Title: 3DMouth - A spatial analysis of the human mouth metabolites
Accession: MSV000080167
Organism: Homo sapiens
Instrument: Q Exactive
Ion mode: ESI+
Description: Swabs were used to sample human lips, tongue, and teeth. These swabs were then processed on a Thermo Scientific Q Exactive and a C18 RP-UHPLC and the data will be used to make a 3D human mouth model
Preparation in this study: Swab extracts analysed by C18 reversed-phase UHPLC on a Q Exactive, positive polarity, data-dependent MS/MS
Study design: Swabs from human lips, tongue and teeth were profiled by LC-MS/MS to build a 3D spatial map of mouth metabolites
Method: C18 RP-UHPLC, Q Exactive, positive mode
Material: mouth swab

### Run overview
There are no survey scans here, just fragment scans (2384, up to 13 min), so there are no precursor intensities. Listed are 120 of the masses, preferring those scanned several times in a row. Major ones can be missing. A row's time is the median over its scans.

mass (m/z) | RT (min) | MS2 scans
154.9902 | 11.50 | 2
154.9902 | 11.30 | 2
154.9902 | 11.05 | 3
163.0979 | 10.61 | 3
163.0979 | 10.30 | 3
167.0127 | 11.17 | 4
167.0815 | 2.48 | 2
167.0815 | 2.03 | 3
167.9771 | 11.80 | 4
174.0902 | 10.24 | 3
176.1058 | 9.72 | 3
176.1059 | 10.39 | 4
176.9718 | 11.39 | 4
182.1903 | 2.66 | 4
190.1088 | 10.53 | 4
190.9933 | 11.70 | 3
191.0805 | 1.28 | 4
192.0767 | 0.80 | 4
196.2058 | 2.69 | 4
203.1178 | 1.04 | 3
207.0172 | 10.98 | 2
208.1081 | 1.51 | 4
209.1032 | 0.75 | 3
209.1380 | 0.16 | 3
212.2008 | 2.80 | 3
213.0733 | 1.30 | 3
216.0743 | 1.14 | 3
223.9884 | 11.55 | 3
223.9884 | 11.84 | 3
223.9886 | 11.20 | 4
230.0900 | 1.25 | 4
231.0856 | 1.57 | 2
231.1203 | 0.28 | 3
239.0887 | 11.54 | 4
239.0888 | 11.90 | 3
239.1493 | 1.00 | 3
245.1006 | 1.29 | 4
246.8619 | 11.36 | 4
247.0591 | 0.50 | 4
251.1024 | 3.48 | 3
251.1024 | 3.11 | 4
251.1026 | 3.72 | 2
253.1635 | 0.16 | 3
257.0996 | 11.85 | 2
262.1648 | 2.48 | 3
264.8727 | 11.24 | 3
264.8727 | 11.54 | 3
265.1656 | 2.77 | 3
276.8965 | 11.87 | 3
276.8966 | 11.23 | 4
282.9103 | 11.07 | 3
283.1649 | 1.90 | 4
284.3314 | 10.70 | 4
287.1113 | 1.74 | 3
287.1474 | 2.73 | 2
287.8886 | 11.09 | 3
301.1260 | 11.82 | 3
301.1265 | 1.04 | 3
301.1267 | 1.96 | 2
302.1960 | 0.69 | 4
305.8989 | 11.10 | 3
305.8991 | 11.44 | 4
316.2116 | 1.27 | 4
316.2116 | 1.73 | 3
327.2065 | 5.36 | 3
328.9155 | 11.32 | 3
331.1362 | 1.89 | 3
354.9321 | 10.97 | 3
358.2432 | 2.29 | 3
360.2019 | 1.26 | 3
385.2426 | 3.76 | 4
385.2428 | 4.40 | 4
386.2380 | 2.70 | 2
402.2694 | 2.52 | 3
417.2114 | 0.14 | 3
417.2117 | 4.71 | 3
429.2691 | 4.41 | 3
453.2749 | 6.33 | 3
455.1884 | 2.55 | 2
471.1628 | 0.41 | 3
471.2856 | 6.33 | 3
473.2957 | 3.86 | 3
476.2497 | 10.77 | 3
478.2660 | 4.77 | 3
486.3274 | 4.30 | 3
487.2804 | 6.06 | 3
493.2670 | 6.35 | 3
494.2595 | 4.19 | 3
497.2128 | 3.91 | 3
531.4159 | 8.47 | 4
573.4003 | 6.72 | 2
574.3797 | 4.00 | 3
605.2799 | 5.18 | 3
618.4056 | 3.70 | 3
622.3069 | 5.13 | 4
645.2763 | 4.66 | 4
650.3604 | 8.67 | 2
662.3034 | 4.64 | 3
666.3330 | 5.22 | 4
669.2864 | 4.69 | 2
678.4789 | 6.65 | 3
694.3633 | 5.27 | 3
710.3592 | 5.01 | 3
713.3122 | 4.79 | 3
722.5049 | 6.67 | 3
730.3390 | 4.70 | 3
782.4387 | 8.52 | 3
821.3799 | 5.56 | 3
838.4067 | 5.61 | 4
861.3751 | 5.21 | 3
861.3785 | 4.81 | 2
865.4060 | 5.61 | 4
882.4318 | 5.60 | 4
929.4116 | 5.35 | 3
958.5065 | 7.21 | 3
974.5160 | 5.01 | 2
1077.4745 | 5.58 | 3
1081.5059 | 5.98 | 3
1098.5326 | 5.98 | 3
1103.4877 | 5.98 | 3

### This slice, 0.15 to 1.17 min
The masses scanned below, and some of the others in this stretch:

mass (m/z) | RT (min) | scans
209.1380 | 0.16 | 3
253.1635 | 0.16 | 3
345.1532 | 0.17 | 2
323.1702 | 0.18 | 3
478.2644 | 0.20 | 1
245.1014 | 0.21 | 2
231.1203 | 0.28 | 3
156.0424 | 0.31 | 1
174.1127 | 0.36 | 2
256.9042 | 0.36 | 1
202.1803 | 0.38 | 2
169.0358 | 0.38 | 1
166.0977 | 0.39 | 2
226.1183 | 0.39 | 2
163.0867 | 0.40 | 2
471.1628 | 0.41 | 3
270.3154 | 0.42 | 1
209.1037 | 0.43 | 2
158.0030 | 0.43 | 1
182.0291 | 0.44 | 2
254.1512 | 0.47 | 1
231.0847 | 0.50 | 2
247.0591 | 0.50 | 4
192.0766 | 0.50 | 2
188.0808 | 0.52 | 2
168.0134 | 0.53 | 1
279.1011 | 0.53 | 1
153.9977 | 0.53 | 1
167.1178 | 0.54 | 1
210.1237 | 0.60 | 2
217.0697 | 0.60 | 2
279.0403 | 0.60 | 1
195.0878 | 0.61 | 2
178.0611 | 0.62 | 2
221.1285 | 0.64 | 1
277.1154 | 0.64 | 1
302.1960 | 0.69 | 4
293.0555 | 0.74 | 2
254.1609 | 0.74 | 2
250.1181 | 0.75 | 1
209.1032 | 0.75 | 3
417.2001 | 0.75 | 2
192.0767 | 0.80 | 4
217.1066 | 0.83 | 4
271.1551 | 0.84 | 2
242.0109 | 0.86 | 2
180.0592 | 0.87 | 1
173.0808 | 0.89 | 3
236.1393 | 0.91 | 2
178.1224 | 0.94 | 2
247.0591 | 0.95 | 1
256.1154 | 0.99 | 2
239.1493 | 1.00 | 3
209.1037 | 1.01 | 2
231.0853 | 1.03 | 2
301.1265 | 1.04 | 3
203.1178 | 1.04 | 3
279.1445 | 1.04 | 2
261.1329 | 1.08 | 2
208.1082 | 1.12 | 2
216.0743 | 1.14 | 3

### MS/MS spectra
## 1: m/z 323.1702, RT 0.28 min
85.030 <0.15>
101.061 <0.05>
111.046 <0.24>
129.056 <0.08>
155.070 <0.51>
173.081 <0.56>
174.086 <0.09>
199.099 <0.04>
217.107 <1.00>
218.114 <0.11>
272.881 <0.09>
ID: The ion is C14H27O8+.
Peaks: m/z 101.061 C5H9O2+ | m/z 173.081 C8H13O4+ | m/z 217.107 C10H17O5+

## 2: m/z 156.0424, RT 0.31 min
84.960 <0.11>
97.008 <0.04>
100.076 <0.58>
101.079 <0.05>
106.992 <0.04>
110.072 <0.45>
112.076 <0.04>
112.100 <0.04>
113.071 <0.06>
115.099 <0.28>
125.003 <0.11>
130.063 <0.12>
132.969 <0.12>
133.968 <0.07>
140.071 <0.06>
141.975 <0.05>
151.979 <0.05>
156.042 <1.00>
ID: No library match. Formula: undetermined.

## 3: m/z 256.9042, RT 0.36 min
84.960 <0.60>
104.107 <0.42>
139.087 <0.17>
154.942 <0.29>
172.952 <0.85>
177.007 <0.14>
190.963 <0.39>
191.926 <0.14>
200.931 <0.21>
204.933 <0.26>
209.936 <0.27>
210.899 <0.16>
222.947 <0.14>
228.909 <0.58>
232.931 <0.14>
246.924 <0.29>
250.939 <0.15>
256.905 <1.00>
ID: Likely inorganic or metal-containing ion.

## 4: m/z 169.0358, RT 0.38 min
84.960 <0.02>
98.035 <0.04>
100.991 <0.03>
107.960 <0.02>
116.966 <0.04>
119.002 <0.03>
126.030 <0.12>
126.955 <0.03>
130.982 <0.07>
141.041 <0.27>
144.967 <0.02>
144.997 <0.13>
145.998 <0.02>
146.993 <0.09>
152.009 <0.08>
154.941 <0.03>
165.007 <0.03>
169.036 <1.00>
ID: [M+H]+ of C5H4N4O3; a weak lead is Uric acid, O=c1[nH]c(=O)c2[nH]c(O)nc2[nH]1 or something close to it.
Ranked candidates for C5H4N4O3 [M+H]+: Uric acid, O=c1[nH]c(=O)c2[nH]c(O)nc2[nH]1 0.47 | 2,4-dihydro-1H-pyrazolo[4,3-d]pyrimidine-3,5,7-trione, O=c1[nH]c(=O)c2[nH][nH]c(=O)c2[nH]1 0.03 | other 0.50
Peaks: m/z 98.035 C3H4N3O+ | m/z 126.030 C4H4N3O2+ | m/z 141.041 C4H5N4O2+ | m/z 169.036 C5H5N4O3+ precursor

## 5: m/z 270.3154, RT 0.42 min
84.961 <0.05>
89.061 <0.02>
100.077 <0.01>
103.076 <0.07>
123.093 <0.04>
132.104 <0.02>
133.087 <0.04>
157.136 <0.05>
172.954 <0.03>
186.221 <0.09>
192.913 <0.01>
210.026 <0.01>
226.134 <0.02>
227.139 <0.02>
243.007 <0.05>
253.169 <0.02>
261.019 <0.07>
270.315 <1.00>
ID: Ion formula probably C18H40N+.

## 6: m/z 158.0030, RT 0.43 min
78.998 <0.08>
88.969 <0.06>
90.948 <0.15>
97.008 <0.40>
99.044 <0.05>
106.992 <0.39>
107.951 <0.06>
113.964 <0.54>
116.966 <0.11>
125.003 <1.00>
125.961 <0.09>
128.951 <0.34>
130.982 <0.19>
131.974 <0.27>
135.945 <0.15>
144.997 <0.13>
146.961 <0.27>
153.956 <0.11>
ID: Likely inorganic or metal-containing ion.

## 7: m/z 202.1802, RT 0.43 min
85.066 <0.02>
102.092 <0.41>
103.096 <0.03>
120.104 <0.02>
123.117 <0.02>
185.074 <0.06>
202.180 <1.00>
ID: The ion is C11H24NO2+. This scan alone may not settle the call.
Ranked candidates for C11H23NO2 [M+H]+: 4-Hydroxy-1-(2-hydroxyethyl)-2,2,6,6-tetramethylpiperidine, CC1(C)CC(O)CC(C)(C)N1CCO 0.10 | other 0.90
Peaks: m/z 102.092 C5H12NO+ | m/z 123.117 C9H15+ | m/z 202.180 C11H24NO2+ precursor

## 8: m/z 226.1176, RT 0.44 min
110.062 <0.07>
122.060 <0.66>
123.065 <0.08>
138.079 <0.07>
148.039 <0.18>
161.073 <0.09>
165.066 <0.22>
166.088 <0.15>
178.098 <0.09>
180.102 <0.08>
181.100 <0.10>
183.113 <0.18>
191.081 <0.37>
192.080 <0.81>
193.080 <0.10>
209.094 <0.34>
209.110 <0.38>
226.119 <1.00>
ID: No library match. Formula: undetermined. Precursor loses H2O + NH3 to 191.081, HNCO to 183.113.

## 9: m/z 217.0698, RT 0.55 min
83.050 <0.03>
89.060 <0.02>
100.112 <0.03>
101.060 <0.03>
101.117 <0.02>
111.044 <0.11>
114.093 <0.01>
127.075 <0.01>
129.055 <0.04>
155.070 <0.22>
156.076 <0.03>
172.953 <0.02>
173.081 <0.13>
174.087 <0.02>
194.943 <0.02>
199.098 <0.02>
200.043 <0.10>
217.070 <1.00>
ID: The ion is C8H10N4NaO2+. This ion alone may not settle the call.
Peaks: m/z 83.050 C5H7O+ | m/z 101.060 C5H9O2+ | m/z 111.044 C6H7O2+ | m/z 129.055 C7H8NNa+• | m/z 173.081 C7H10N4Na+ | m/z 200.043 C8H7N3NaO2+ | m/z 217.070 C8H10N4NaO2+ precursor

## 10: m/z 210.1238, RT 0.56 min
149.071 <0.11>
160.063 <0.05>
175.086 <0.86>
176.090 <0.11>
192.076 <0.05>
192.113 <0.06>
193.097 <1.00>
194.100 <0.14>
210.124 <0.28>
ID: Likely formula C10H15N3O2 ([M+H]+, ion C10H16N3O2+). Likely class: Benzene and substituted derivatives.
Peaks: m/z 149.071 C8H9N2O+ | m/z 175.086 C10H11N2O+ | m/z 192.113 C10H14N3O+ | m/z 193.097 C10H13N2O2+ | m/z 210.124 C10H16N3O2+ precursor

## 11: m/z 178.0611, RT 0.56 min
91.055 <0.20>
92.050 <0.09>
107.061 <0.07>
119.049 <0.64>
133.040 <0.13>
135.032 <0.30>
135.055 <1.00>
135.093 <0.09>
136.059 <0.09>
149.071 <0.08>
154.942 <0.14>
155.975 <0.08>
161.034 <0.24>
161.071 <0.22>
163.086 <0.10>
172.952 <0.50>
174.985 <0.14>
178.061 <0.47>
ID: The ion is C8H8N3O2+.
Peaks: m/z 91.055 C7H7+ | m/z 92.050 C6H6N+ | m/z 107.061 C6H7N2+ | m/z 133.040 C7H5N2O+ | m/z 135.032 C7H5NO2+• | m/z 135.055 C7H7N2O+ | m/z 161.034 C8H5N2O2+ | m/z 178.061 C8H8N3O2+ precursor

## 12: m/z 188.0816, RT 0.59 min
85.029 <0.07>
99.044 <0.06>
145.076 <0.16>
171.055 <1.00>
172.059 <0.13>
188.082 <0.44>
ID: Likely formula C10H9N3O ([M+H]+, ion C10H10N3O+).
Peaks: m/z 145.076 C9H9N2+ | m/z 171.055 C10H7N2O+ | m/z 188.082 C10H10N3O+ precursor

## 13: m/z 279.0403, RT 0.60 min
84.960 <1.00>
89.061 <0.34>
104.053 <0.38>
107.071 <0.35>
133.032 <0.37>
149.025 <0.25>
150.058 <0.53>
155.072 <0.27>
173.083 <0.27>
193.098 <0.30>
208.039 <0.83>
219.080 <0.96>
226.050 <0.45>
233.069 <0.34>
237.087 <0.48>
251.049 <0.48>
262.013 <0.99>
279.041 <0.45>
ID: Reads as calcium adduct ion (CaC9H14NO5Na+).

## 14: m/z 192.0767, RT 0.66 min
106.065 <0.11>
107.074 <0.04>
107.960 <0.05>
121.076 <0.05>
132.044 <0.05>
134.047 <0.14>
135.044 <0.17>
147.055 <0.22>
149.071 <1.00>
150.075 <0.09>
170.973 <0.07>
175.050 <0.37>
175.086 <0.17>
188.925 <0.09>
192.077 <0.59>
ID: The ion is C9H10N3O2+. Possibly formed in the source.
Peaks: m/z 106.065 C7H8N+ | m/z 121.076 C7H9N2+ | m/z 132.044 C8H6NO+ | m/z 134.047 C7H6N2O+• | m/z 135.044 C8H7O2+ | m/z 147.055 C8H7N2O+ | m/z 149.071 C8H9N2O+ | m/z 175.050 C9H7N2O2+ | m/z 192.077 C9H10N3O2+ precursor

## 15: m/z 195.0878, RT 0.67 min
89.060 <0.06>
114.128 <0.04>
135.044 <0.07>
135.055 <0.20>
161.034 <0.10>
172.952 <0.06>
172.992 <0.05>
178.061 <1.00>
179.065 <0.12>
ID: The ion is C8H11N4O2+.
Ranked candidates for C8H10N4O2 [M+H]+: [3-(carbamoylamino)phenyl]urea, NC(=O)Nc1cccc(NC(N)=O)c1 0.38 | 3-(2-carbamoylhydrazinyl)benzamide, NC(=O)NNc1cccc(C(N)=O)c1 0.04 | other 0.58
Peaks: m/z 135.055 C7H7N2O+ | m/z 178.061 C8H8N3O2+

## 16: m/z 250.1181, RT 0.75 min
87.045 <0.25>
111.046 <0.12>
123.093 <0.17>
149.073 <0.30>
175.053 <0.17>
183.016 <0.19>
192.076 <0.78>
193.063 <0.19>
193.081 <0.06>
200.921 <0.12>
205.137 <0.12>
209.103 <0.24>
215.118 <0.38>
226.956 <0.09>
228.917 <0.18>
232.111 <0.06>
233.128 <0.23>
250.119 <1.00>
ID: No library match. Formula: undetermined. By mass alone: 87.045 C4H7O2+.

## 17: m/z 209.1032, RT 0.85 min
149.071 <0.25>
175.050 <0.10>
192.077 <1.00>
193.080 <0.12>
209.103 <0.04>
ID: The ion is C9H13N4O2+.
Peaks: m/z 149.071 C8H9N2O+ | m/z 192.077 C9H10N3O2+ | m/z 209.103 C9H13N4O2+ precursor

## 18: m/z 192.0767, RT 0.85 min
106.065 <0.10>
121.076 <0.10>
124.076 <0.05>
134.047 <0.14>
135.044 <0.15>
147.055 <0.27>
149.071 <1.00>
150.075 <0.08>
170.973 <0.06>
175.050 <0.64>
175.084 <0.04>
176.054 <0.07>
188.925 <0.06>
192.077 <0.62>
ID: The ion is C9H10N3O2+.
Peaks: m/z 106.065 C7H8N+ | m/z 121.076 C7H9N2+ | m/z 124.076 C7H10NO+ | m/z 134.047 C7H6N2O+• | m/z 135.044 C8H7O2+ | m/z 147.055 C8H7N2O+ | m/z 149.071 C8H9N2O+ | m/z 175.050 C9H7N2O2+ | m/z 192.077 C9H10N3O2+ precursor

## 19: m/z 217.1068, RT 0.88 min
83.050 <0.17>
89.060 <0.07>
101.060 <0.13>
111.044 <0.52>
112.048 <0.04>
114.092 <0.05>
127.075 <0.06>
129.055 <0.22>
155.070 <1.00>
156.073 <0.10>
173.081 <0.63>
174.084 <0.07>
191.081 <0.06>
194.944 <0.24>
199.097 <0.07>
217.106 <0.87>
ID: The ion is C10H17O5+.
Peaks: m/z 83.050 C5H7O+ | m/z 89.060 C4H9O2+ | m/z 101.060 C5H9O2+ | m/z 111.044 C6H7O2+ | m/z 127.075 C7H11O2+ | m/z 129.055 C6H9O3+ | m/z 173.081 C8H13O4+ | m/z 199.097 C10H15O4+ | m/z 217.106 C10H17O5+ precursor

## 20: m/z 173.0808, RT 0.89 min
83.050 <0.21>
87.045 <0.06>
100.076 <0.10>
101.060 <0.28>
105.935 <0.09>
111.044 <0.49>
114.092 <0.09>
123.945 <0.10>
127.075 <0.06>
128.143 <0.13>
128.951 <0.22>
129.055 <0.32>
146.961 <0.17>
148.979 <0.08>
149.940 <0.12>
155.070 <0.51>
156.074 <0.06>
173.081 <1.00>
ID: The ion is C8H13O4+. Possibly formed in the source.
Peaks: m/z 83.050 C5H7O+ | m/z 87.045 C4H7O2+ | m/z 101.060 C5H9O2+ | m/z 111.044 C6H7O2+ | m/z 127.075 C7H11O2+ | m/z 129.055 C6H9O3+ | m/z 173.081 C8H13O4+ precursor

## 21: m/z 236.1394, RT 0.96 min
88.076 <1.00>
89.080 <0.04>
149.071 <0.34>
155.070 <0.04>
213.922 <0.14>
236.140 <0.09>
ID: Likely formula C12H17N3O2 ([M+H]+, ion C12H18N3O2+).
Ranked candidates for C12H17N3O2 [M+H]+: N-(3-amino-4-methylphenyl)morpholine-4-carboxamide, Cc1ccc(NC(=O)N2CCOCC2)cc1N 0.23 | N-(5-amino-2-methylphenyl)morpholine-4-carboxamide, Cc1ccc(N)cc1NC(=O)N1CCOCC1 0.05 | other 0.72
Peaks: m/z 88.076 C4H10NO+ | m/z 149.071 C8H9N2O+ | m/z 236.140 C12H18N3O2+ precursor

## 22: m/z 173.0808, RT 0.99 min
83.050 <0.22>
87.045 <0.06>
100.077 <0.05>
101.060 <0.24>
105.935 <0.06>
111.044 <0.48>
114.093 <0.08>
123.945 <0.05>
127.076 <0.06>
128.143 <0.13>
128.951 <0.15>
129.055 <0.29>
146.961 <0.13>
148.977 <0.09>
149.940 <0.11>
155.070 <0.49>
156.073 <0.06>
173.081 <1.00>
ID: The ion is C8H13O4+. Possibly formed in the source.
Peaks: m/z 83.050 C5H7O+ | m/z 101.060 C5H9O2+ | m/z 111.044 C6H7O2+ | m/z 127.076 C7H11O2+ | m/z 129.055 C6H9O3+ | m/z 173.081 C8H13O4+ precursor

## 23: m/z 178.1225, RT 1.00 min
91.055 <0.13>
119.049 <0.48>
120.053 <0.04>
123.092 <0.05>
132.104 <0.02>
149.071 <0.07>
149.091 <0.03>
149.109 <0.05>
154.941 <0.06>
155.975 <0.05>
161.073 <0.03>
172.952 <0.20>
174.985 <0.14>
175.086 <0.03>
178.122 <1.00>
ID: The ion is C11H16NO+.
Peaks: m/z 91.055 C7H7+ | m/z 119.049 C8H7O+ | m/z 178.122 C11H16NO+ precursor

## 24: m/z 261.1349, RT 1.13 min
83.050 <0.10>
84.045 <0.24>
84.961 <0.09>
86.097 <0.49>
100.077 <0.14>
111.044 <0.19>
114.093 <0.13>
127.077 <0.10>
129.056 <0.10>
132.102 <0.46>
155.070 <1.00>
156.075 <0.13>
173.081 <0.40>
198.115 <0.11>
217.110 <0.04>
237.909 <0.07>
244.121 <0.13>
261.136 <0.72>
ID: The ion is C13H17N4O2+. This ion alone may not settle the call.
Peaks: m/z 84.045 C4H6NO+ | m/z 86.097 C5H12N+ | m/z 111.044 C6H7O2+ | m/z 217.110 C11H13N4O+ | m/z 261.136 C13H17N4O2+ precursor

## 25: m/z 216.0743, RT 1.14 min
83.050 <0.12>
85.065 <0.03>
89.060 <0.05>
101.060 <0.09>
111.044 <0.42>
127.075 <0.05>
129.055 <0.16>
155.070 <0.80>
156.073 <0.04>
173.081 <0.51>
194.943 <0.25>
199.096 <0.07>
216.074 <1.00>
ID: The ion is C9H11N3NaO2+. This ion alone may not settle the call.
Peaks: m/z 83.050 C5H7O+ | m/z 85.065 C5H9O+ | m/z 101.060 C5H9O2+ | m/z 111.044 C6H7O2+ | m/z 127.075 C7H11O2+ | m/z 129.055 C7H8NNa+• | m/z 216.074 C9H11N3NaO2+ precursor

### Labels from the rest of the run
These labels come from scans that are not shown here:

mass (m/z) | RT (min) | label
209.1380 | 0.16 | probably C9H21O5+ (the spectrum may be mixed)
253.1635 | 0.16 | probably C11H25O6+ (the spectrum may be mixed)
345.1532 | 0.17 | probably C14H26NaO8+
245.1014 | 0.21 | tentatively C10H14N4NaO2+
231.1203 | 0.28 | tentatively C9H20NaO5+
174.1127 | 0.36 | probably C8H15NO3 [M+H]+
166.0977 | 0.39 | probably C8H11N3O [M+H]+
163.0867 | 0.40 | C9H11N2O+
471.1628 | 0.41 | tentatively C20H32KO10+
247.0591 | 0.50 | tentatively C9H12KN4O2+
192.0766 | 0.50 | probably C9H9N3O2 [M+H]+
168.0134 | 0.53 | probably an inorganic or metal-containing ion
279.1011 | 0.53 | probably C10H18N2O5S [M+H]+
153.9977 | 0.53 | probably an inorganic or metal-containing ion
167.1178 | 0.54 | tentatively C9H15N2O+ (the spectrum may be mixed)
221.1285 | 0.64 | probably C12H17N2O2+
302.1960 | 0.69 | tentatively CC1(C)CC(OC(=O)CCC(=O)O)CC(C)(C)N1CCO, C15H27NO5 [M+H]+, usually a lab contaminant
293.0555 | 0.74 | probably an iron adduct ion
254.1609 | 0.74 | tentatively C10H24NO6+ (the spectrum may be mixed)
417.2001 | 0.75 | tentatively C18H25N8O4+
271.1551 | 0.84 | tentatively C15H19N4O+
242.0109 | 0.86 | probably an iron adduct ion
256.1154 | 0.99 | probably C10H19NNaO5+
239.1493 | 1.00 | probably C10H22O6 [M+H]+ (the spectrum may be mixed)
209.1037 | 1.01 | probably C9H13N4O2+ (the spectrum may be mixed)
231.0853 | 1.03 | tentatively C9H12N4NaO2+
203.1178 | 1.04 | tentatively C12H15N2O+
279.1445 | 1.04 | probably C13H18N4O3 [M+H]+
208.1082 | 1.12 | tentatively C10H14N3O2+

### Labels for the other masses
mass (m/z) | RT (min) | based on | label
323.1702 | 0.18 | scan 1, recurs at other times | C14H27O8+ (perhaps background, or a peak's tail)
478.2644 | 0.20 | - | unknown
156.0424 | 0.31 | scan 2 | unknown
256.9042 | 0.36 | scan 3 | probably an inorganic or metal-containing ion
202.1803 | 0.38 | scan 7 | probably C11H24NO2+
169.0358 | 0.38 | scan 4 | tentatively Uric acid or an isomer, C5H4N4O3 [M+H]+
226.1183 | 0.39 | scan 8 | unknown
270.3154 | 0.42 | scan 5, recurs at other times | tentatively C18H40N+ (perhaps background, or a peak's tail)
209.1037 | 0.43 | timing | probably [M+NH4]+ of the molecule that gives 192.0766 (C9H9N3O2)
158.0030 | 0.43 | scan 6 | probably an inorganic or metal-containing ion
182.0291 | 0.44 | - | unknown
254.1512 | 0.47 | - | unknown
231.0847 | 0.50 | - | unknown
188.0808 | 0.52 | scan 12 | probably C10H9N3O [M+H]+
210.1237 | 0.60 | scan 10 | probably C10H15N3O2 [M+H]+
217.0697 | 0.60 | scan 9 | probably C8H10N4NaO2+
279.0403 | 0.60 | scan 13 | probably a calcium adduct ion
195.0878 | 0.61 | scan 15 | C8H11N4O2+
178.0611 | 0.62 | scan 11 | C8H8N3O2+
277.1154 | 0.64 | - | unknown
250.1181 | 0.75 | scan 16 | unknown
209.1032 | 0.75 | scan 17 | C9H13N4O2+
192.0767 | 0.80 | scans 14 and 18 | C9H10N3O2+
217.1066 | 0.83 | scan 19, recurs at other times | C10H17O5+ (perhaps background, or a peak's tail)
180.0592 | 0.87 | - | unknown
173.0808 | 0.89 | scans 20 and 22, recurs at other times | C8H13O4+ (perhaps background, or a peak's tail)
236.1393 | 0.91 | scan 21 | probably C12H17N3O2 [M+H]+
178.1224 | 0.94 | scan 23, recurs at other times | C11H16NO+ (perhaps background, or a peak's tail)
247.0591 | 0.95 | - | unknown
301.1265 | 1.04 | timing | probably [M+Na]+ of the molecule that gives 279.1445 (C13H18N4O3)
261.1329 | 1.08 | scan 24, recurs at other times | probably C13H17N4O2+ (perhaps background, or a peak's tail)
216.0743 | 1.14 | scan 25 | probably C9H11N3NaO2+

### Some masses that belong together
- At 0.50 min, 2 masses probably come from one molecule, C9H9N3O2: 192.0766 [M+H]+ and 209.1037 [M+NH4]+.
- At 1.04 min, 2 masses probably come from one molecule, C13H18N4O3: 279.1445 [M+H]+ and 301.1265 [M+Na]+.